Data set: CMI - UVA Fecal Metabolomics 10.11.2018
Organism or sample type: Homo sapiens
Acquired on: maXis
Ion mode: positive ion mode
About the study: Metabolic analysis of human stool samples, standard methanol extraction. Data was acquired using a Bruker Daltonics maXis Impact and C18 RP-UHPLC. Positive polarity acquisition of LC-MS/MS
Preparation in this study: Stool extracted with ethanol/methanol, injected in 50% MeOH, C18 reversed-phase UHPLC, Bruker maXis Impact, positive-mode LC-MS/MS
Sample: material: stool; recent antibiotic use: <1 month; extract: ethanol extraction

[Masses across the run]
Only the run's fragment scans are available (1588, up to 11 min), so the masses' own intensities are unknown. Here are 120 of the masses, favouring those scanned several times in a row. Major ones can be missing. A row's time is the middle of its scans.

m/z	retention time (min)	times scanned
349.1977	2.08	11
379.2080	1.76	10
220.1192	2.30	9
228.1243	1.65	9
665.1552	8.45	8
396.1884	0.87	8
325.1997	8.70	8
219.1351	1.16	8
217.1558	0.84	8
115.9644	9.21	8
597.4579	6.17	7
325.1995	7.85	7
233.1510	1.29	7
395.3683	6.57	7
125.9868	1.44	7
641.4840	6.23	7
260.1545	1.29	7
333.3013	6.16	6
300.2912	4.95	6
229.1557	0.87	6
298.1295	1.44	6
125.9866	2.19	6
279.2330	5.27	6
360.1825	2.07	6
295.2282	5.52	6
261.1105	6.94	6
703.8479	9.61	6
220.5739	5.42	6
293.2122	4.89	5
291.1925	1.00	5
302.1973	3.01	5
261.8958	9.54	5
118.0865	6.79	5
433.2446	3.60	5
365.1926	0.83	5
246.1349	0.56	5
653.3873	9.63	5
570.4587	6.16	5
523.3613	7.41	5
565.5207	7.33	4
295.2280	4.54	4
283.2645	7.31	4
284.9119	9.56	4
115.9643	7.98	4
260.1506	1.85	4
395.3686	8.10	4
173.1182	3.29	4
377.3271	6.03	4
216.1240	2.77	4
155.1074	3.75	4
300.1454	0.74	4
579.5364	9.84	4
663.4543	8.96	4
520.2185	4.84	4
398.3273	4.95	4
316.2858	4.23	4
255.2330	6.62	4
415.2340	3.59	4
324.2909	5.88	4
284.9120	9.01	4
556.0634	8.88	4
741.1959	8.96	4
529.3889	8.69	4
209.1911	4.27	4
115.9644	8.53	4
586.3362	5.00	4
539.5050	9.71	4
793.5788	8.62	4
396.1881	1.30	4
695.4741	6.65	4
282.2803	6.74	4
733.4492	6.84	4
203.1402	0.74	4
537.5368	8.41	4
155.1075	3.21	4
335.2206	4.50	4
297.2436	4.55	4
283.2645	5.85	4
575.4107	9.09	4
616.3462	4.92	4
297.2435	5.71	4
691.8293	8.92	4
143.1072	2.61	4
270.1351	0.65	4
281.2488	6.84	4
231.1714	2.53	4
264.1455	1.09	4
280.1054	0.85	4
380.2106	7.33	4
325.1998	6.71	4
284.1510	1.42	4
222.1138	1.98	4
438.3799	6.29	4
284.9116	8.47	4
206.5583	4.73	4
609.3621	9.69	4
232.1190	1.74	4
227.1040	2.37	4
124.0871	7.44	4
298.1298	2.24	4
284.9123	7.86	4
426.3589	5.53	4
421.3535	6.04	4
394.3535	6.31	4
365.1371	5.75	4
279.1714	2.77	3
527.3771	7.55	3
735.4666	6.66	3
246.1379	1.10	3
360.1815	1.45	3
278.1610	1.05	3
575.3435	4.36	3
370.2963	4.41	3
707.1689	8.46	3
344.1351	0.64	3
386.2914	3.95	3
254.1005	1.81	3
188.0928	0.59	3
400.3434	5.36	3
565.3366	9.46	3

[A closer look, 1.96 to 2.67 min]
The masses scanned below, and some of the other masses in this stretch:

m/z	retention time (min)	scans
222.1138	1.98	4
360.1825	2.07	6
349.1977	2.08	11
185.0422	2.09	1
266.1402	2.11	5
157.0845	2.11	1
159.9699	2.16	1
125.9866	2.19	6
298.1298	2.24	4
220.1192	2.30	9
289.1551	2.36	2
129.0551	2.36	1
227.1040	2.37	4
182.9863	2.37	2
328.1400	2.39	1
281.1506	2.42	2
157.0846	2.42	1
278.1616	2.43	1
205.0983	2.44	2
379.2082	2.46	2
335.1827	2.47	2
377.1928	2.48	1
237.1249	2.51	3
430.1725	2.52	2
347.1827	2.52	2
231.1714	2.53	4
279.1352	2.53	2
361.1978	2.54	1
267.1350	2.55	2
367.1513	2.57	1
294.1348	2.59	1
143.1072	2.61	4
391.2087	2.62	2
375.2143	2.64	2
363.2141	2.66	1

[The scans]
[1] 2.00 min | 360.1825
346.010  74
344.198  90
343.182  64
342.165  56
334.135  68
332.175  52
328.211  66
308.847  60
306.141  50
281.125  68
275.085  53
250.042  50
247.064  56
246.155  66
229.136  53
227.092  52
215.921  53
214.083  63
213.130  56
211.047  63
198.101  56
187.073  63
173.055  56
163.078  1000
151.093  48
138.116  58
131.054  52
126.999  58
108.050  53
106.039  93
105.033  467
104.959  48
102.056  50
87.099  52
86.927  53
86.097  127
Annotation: Ion formula probably C20H26NO5+. Some main peaks are unassigned, so the spectrum may be mixed.

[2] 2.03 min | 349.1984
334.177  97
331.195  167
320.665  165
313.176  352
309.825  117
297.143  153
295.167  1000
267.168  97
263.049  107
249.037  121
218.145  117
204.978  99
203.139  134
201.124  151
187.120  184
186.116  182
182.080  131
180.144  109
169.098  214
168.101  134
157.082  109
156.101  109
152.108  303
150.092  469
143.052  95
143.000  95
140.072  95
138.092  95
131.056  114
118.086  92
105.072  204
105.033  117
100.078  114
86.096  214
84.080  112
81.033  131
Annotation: Losses from the precursor: 2 H2O to 313.176, 3 H2O to 295.167, C6H10O4 to 203.139. Low-mass fragments fit 152.108 C9H14NO+, 138.092 C8H12NO+, 118.086 C5H12NO2+, 86.096 C5H12N+. Possible markers: 86.096 (leucine or isoleucine immonium). Formula candidates: C15H29N2O7+ 0.33.

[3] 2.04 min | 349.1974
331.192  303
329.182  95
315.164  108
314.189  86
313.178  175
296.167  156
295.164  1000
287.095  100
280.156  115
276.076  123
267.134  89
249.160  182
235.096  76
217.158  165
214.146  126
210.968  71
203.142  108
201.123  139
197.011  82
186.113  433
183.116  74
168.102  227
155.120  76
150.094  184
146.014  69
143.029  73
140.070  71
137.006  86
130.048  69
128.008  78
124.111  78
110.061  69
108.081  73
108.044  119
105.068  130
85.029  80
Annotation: Losses from the precursor: 3 H2O to 295.164. Low-mass fragments fit 110.061 C6H8NO+, 108.081 C7H10N+, 85.029 C4H5O2+.

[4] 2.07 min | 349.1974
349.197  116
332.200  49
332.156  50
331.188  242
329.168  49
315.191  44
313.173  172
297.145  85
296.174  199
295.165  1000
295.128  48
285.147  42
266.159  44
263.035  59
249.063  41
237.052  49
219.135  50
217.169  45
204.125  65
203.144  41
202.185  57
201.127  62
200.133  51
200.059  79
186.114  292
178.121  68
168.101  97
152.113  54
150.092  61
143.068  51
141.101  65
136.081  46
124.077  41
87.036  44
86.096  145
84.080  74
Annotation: Losses from the precursor: H2O to 331.188, 3 H2O to 295.165. Formula candidates: C15H29N2O7+ 0.72. The first would be C15H28N2O7 as [M+H]+. If C15H29N2O7+: fragment formulas: 331.188 C15H27N2O6+, 297.145 C14H21N2O5+, 295.165 C15H23N2O4+, 219.135 C9H19N2O4+, 217.169 C14H21N2+, 203.144 C14H19O+, 201.127 C14H17O+, 150.092 C9H12NO+, 86.096 C5H12N+, 84.080 C5H10N+.

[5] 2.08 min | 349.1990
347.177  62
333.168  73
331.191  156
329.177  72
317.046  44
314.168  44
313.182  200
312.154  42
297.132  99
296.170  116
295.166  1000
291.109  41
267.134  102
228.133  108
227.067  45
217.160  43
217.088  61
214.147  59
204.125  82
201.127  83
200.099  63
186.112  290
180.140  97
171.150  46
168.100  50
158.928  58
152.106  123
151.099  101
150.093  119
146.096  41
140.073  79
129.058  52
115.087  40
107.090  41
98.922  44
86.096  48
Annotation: Ion formula probably C18H30NaO5+. This spectrum alone may not be enough to confirm it.

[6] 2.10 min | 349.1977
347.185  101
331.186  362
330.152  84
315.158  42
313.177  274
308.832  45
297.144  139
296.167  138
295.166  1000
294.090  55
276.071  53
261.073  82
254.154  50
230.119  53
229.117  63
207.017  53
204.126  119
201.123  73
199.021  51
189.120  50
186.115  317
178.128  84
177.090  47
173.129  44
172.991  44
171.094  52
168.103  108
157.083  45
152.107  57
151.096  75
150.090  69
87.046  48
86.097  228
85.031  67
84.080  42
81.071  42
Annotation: Losses from the precursor: H2O to 331.186, 2 H2O to 313.177, 3 H2O to 295.166. Low-mass fragments fit 86.097 C5H12N+. Possible markers: 86.097 (leucine or isoleucine immonium).

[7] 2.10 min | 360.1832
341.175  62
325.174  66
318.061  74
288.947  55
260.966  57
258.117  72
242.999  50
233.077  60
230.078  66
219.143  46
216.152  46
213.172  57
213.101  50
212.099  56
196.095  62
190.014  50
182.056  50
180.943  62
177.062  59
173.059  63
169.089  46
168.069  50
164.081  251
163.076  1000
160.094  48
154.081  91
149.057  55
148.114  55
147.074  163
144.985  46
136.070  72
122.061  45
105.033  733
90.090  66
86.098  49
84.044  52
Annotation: [M+NH4]+ of C20H22O5; a weak lead is Di(propylene glycol) dibenzoate, CC(COCC(C)OC(=O)c1ccccc1)OC(=O)c1ccccc1 or something close to it. Confidence 0.58.
Possible structures for C20H22O5 [M+NH4]+ (probability): Di(propylene glycol) dibenzoate, CC(COCC(C)OC(=O)c1ccccc1)OC(=O)c1ccccc1, p=22%; 3-(2-benzoyloxypropoxy)propyl benzoate, CC(COCCCOC(=O)c1ccccc1)OC(=O)c1ccccc1, p=4%; something else, p=74%
Annotated peaks: m/z 105.033 C7H5O+; m/z 163.076 C10H11O2+; m/z 173.059 C11H9O2+

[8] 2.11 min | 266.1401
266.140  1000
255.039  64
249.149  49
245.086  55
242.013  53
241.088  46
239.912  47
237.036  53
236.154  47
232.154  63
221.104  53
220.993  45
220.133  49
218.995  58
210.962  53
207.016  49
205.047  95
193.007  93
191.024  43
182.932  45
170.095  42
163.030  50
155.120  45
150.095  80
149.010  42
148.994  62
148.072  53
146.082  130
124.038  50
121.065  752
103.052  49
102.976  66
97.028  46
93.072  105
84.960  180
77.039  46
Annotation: Ion formula probably C14H20NO4+. Confidence 0.87.
Annotated peaks: m/z 77.039 C6H5+; m/z 97.028 C5H5O2+; m/z 121.065 C8H9O+; m/z 146.082 C6H12NO3+; m/z 266.140 precursor

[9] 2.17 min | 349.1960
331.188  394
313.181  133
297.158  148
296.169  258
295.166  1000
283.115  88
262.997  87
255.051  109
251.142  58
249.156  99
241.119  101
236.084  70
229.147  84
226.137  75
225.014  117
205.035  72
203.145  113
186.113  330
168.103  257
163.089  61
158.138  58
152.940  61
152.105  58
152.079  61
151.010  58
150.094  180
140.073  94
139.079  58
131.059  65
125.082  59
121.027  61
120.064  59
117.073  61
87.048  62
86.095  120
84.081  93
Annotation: Low-mass fragments fit 125.082 C5H9N4+, 84.081 C5H10N+.

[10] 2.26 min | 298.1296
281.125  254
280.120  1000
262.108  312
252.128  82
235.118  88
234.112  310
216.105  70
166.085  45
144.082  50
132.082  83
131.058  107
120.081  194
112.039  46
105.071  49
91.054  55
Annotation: Likely formula C14H19NO6 ([M+H]+, ion C14H20NO6+).

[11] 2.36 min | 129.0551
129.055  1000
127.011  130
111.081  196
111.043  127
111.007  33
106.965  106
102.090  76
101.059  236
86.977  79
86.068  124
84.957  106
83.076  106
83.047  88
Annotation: Likely formula C6H8O3 ([M+H]+, ion C6H9O3+).

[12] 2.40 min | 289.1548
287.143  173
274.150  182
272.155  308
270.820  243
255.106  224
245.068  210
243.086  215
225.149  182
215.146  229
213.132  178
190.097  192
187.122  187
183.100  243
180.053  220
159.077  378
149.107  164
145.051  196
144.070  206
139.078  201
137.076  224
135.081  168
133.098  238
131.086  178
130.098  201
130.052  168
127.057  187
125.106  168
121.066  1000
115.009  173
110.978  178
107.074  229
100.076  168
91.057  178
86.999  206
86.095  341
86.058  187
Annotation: Low-mass fragments fit 159.077 C6H11N2O3+, 135.081 C9H11O+, 131.086 C10H11+, 130.098 C5H12N3O+, 121.066 C8H9O+, 100.076 C5H10NO+.

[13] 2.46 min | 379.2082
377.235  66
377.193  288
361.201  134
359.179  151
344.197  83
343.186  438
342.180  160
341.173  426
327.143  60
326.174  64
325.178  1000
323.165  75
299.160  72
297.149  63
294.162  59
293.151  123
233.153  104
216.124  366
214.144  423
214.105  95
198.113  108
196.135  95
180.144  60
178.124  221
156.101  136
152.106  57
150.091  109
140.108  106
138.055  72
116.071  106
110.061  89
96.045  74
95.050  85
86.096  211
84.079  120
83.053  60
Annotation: Losses from the precursor: 2 H2O to 343.186. Formula candidates: C16H31N2O8+ 0.89. The first would be C16H30N2O8 as [M+H]+. If C16H31N2O8+: fragments: 343.186 C16H27N2O6+, 325.178 C16H25N2O5+, 299.160 C14H23N2O5+, 293.151 C15H21N2O4+, 216.124 C10H18NO4+, 214.144 C11H20NO3+, 198.113 C10H16NO3+, 178.124 C11H16NO+, 152.106 C9H14NO+, 150.091 C9H12NO+, 138.055 C7H8NO2+, 116.071 C5H10NO2+, 110.061 C6H8NO+, 96.045 C5H6NO+, 95.050 C6H7O+, 86.096 C5H12N+.

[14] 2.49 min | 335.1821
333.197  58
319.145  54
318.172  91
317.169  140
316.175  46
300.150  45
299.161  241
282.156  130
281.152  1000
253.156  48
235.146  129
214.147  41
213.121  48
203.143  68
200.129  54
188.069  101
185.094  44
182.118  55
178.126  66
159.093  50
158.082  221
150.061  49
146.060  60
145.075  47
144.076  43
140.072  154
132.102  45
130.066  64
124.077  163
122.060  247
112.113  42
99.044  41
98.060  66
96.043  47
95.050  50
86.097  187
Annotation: Losses from the precursor: 2 H2O to 299.161. Formula candidates: C14H27N2O7+ 0.88. The first would be C14H26N2O7 as [M+H]+. If C14H27N2O7+: fragment formulas: 299.161 C14H23N2O5+, 281.152 C14H21N2O4+, 253.156 C13H21N2O3+, 200.129 C10H18NO3+, 182.118 C10H16NO2+, 159.093 C10H11N2+, 158.082 C7H12NO3+, 146.060 C9H8NO+, 145.075 C9H9N2+, 140.072 C7H10NO2+, 132.102 C6H14NO2+, 130.066 C9H8N+, 124.077 C7H10NO+, 122.060 C7H8NO+, 112.113 C7H14N+, 99.044 C5H7O2+, 98.060 C5H8NO+, 86.097 C5H12N+.

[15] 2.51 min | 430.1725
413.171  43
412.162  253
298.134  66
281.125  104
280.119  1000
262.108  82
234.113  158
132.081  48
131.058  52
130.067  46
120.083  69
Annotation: Likely formula C19H27NO10 ([M+H]+, ion C19H28NO10+). Confidence 0.95.
Annotated peaks: m/z 132.081 C9H10N+; m/z 234.113 C13H16NO3+; m/z 262.108 C14H16NO4+; m/z 280.119 C14H18NO5+; m/z 412.162 C19H26NO9+ (H2O lost)

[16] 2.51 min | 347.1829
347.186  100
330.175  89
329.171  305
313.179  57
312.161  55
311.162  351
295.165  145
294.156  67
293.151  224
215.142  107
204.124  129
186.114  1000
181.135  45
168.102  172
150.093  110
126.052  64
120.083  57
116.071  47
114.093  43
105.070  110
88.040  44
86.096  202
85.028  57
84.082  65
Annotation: Likely formula C15H26N2O7 ([M+H]+, ion C15H27N2O7+). Confidence 0.73.
Annotated peaks: m/z 84.082 C5H10N+; m/z 85.028 C4H5O2+; m/z 86.096 C5H12N+; m/z 88.040 C3H6NO2+; m/z 105.070 C8H9+; m/z 116.071 C5H10NO2+; m/z 150.093 C9H12NO+; m/z 168.102 C9H14NO2+; m/z 186.114 C9H16NO3+; m/z 204.124 C9H18NO4+; m/z 293.151 C15H21N2O4+ (3 H2O lost); m/z 311.162 C15H23N2O5+ (2 H2O lost); m/z 329.171 C15H25N2O6+ (H2O lost)

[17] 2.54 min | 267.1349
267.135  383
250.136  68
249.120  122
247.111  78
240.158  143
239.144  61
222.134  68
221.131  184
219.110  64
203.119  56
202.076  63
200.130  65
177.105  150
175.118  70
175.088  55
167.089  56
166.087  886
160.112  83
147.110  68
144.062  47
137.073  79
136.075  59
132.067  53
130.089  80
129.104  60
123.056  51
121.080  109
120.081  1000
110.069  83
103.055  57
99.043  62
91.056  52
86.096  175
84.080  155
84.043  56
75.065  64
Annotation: Likely formula C13H18N2O4 ([M+H]+, ion C13H19N2O4+). Confidence 0.84. Class: Carboxylic acids and derivatives. A better scan would help confirm this.
Possible structures for C13H18N2O4 [M+H]+ (probability): H-Thr-Phe-OH, CC(O)C(N)C(=O)NC(Cc1ccccc1)C(=O)O, p=29%; 2-(2-hydroxypropylcarbamoylamino)-3-phenylpropanoic acid, CC(O)CNC(=O)NC(Cc1ccccc1)C(=O)O, p=3%; something else, p=68%
Annotated peaks: m/z 84.080 C5H10N+; m/z 86.096 C5H12N+; m/z 103.055 C8H7+; m/z 120.081 C8H10N+; m/z 123.056 C6H7N2O+; m/z 136.075 C8H10NO+; m/z 160.112 C11H14N+; m/z 166.087 C9H12NO2+; m/z 175.088 C10H11N2O+ (C3H8O3 lost); m/z 200.130 C10H18NO3+ (C3HNO lost); m/z 203.119 C12H15N2O+ (CH2O2 + H2O lost); m/z 267.135 precursor

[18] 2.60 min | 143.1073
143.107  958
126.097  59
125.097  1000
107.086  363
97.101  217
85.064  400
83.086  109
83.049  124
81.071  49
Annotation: Likely formula C8H14O2 ([M+H]+, ion C8H15O2+). Confidence 0.79.
Annotated peaks: m/z 81.071 C6H9+ (C2H6O2 lost); m/z 83.049 C5H7O+ (C3H8O lost); m/z 83.086 C6H11+ (C2H4O2 lost); m/z 85.064 C5H9O+ (C3H6O lost); m/z 97.101 C7H13+ (CH2O2 lost); m/z 107.086 C8H11+ (2 H2O lost); m/z 125.097 C8H13O+ (H2O lost); m/z 143.107 precursor

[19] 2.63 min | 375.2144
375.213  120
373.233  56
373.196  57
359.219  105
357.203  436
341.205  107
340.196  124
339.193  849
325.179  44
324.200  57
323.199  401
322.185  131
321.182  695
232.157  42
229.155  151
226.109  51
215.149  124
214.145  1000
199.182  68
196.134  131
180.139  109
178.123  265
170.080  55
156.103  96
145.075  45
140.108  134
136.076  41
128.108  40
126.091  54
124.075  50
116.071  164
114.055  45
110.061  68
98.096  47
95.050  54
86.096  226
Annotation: Composition C17H31N2O7+; not identified further. Possibly formed in the source. Confidence 0.96.
Annotated peaks: m/z 86.096 C5H12N+; m/z 95.050 C6H7O+; m/z 98.096 C6H12N+; m/z 110.061 C6H8NO+; m/z 114.055 C5H8NO2+; m/z 116.071 C5H10NO2+; m/z 126.091 C7H12NO+; m/z 128.108 C7H14NO+; m/z 136.076 C8H10NO+; m/z 140.108 C8H14NO+; m/z 156.103 C8H14NO2+; m/z 178.123 C11H16NO+; m/z 180.139 C11H18NO+; m/z 196.134 C11H18NO2+; m/z 214.145 C11H20NO3+; m/z 226.109 C11H16NO4+; m/z 229.155 C11H21N2O3+; m/z 321.182 C17H25N2O4+ (3 H2O lost); m/z 339.193 C17H27N2O5+ (2 H2O lost); m/z 357.203 C17H29N2O6+ (H2O lost); m/z 375.213 precursor

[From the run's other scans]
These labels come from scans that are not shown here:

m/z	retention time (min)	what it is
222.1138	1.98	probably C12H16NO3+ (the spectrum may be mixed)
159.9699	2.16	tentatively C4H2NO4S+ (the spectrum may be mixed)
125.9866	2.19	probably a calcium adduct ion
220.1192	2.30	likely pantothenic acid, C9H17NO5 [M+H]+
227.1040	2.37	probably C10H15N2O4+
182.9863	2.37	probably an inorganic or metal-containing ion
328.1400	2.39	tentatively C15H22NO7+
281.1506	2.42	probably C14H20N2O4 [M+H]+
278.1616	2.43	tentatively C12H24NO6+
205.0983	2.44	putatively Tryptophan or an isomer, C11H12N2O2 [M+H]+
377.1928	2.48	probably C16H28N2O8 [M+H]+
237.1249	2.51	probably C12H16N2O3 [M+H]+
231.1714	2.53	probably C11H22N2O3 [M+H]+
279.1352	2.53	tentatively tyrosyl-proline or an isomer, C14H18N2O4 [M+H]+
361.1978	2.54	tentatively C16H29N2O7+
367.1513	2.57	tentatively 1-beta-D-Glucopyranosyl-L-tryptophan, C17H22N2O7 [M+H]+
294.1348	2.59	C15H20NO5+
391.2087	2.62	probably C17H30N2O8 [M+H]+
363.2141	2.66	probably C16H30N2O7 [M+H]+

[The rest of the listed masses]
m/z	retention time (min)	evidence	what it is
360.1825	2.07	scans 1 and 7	tentatively Di(propylene glycol) dibenzoate or an isomer, C20H22O5 [M+NH4]+, usually a lab contaminant
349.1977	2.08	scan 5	tentatively C18H30NaO5+
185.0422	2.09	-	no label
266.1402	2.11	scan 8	tentatively C14H20NO4+
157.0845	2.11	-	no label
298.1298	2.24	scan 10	probably C14H19NO6 [M+H]+
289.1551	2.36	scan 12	no label
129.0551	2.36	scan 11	probably C6H8O3 [M+H]+
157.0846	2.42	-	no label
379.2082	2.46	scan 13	no label
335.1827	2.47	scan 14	no label
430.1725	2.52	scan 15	probably C19H27NO10 [M+H]+
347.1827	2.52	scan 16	probably C15H26N2O7 [M+H]+
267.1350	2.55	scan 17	probably C13H18N2O4 [M+H]+
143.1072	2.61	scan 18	probably C8H14O2 [M+H]+
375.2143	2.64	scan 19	C17H31N2O7+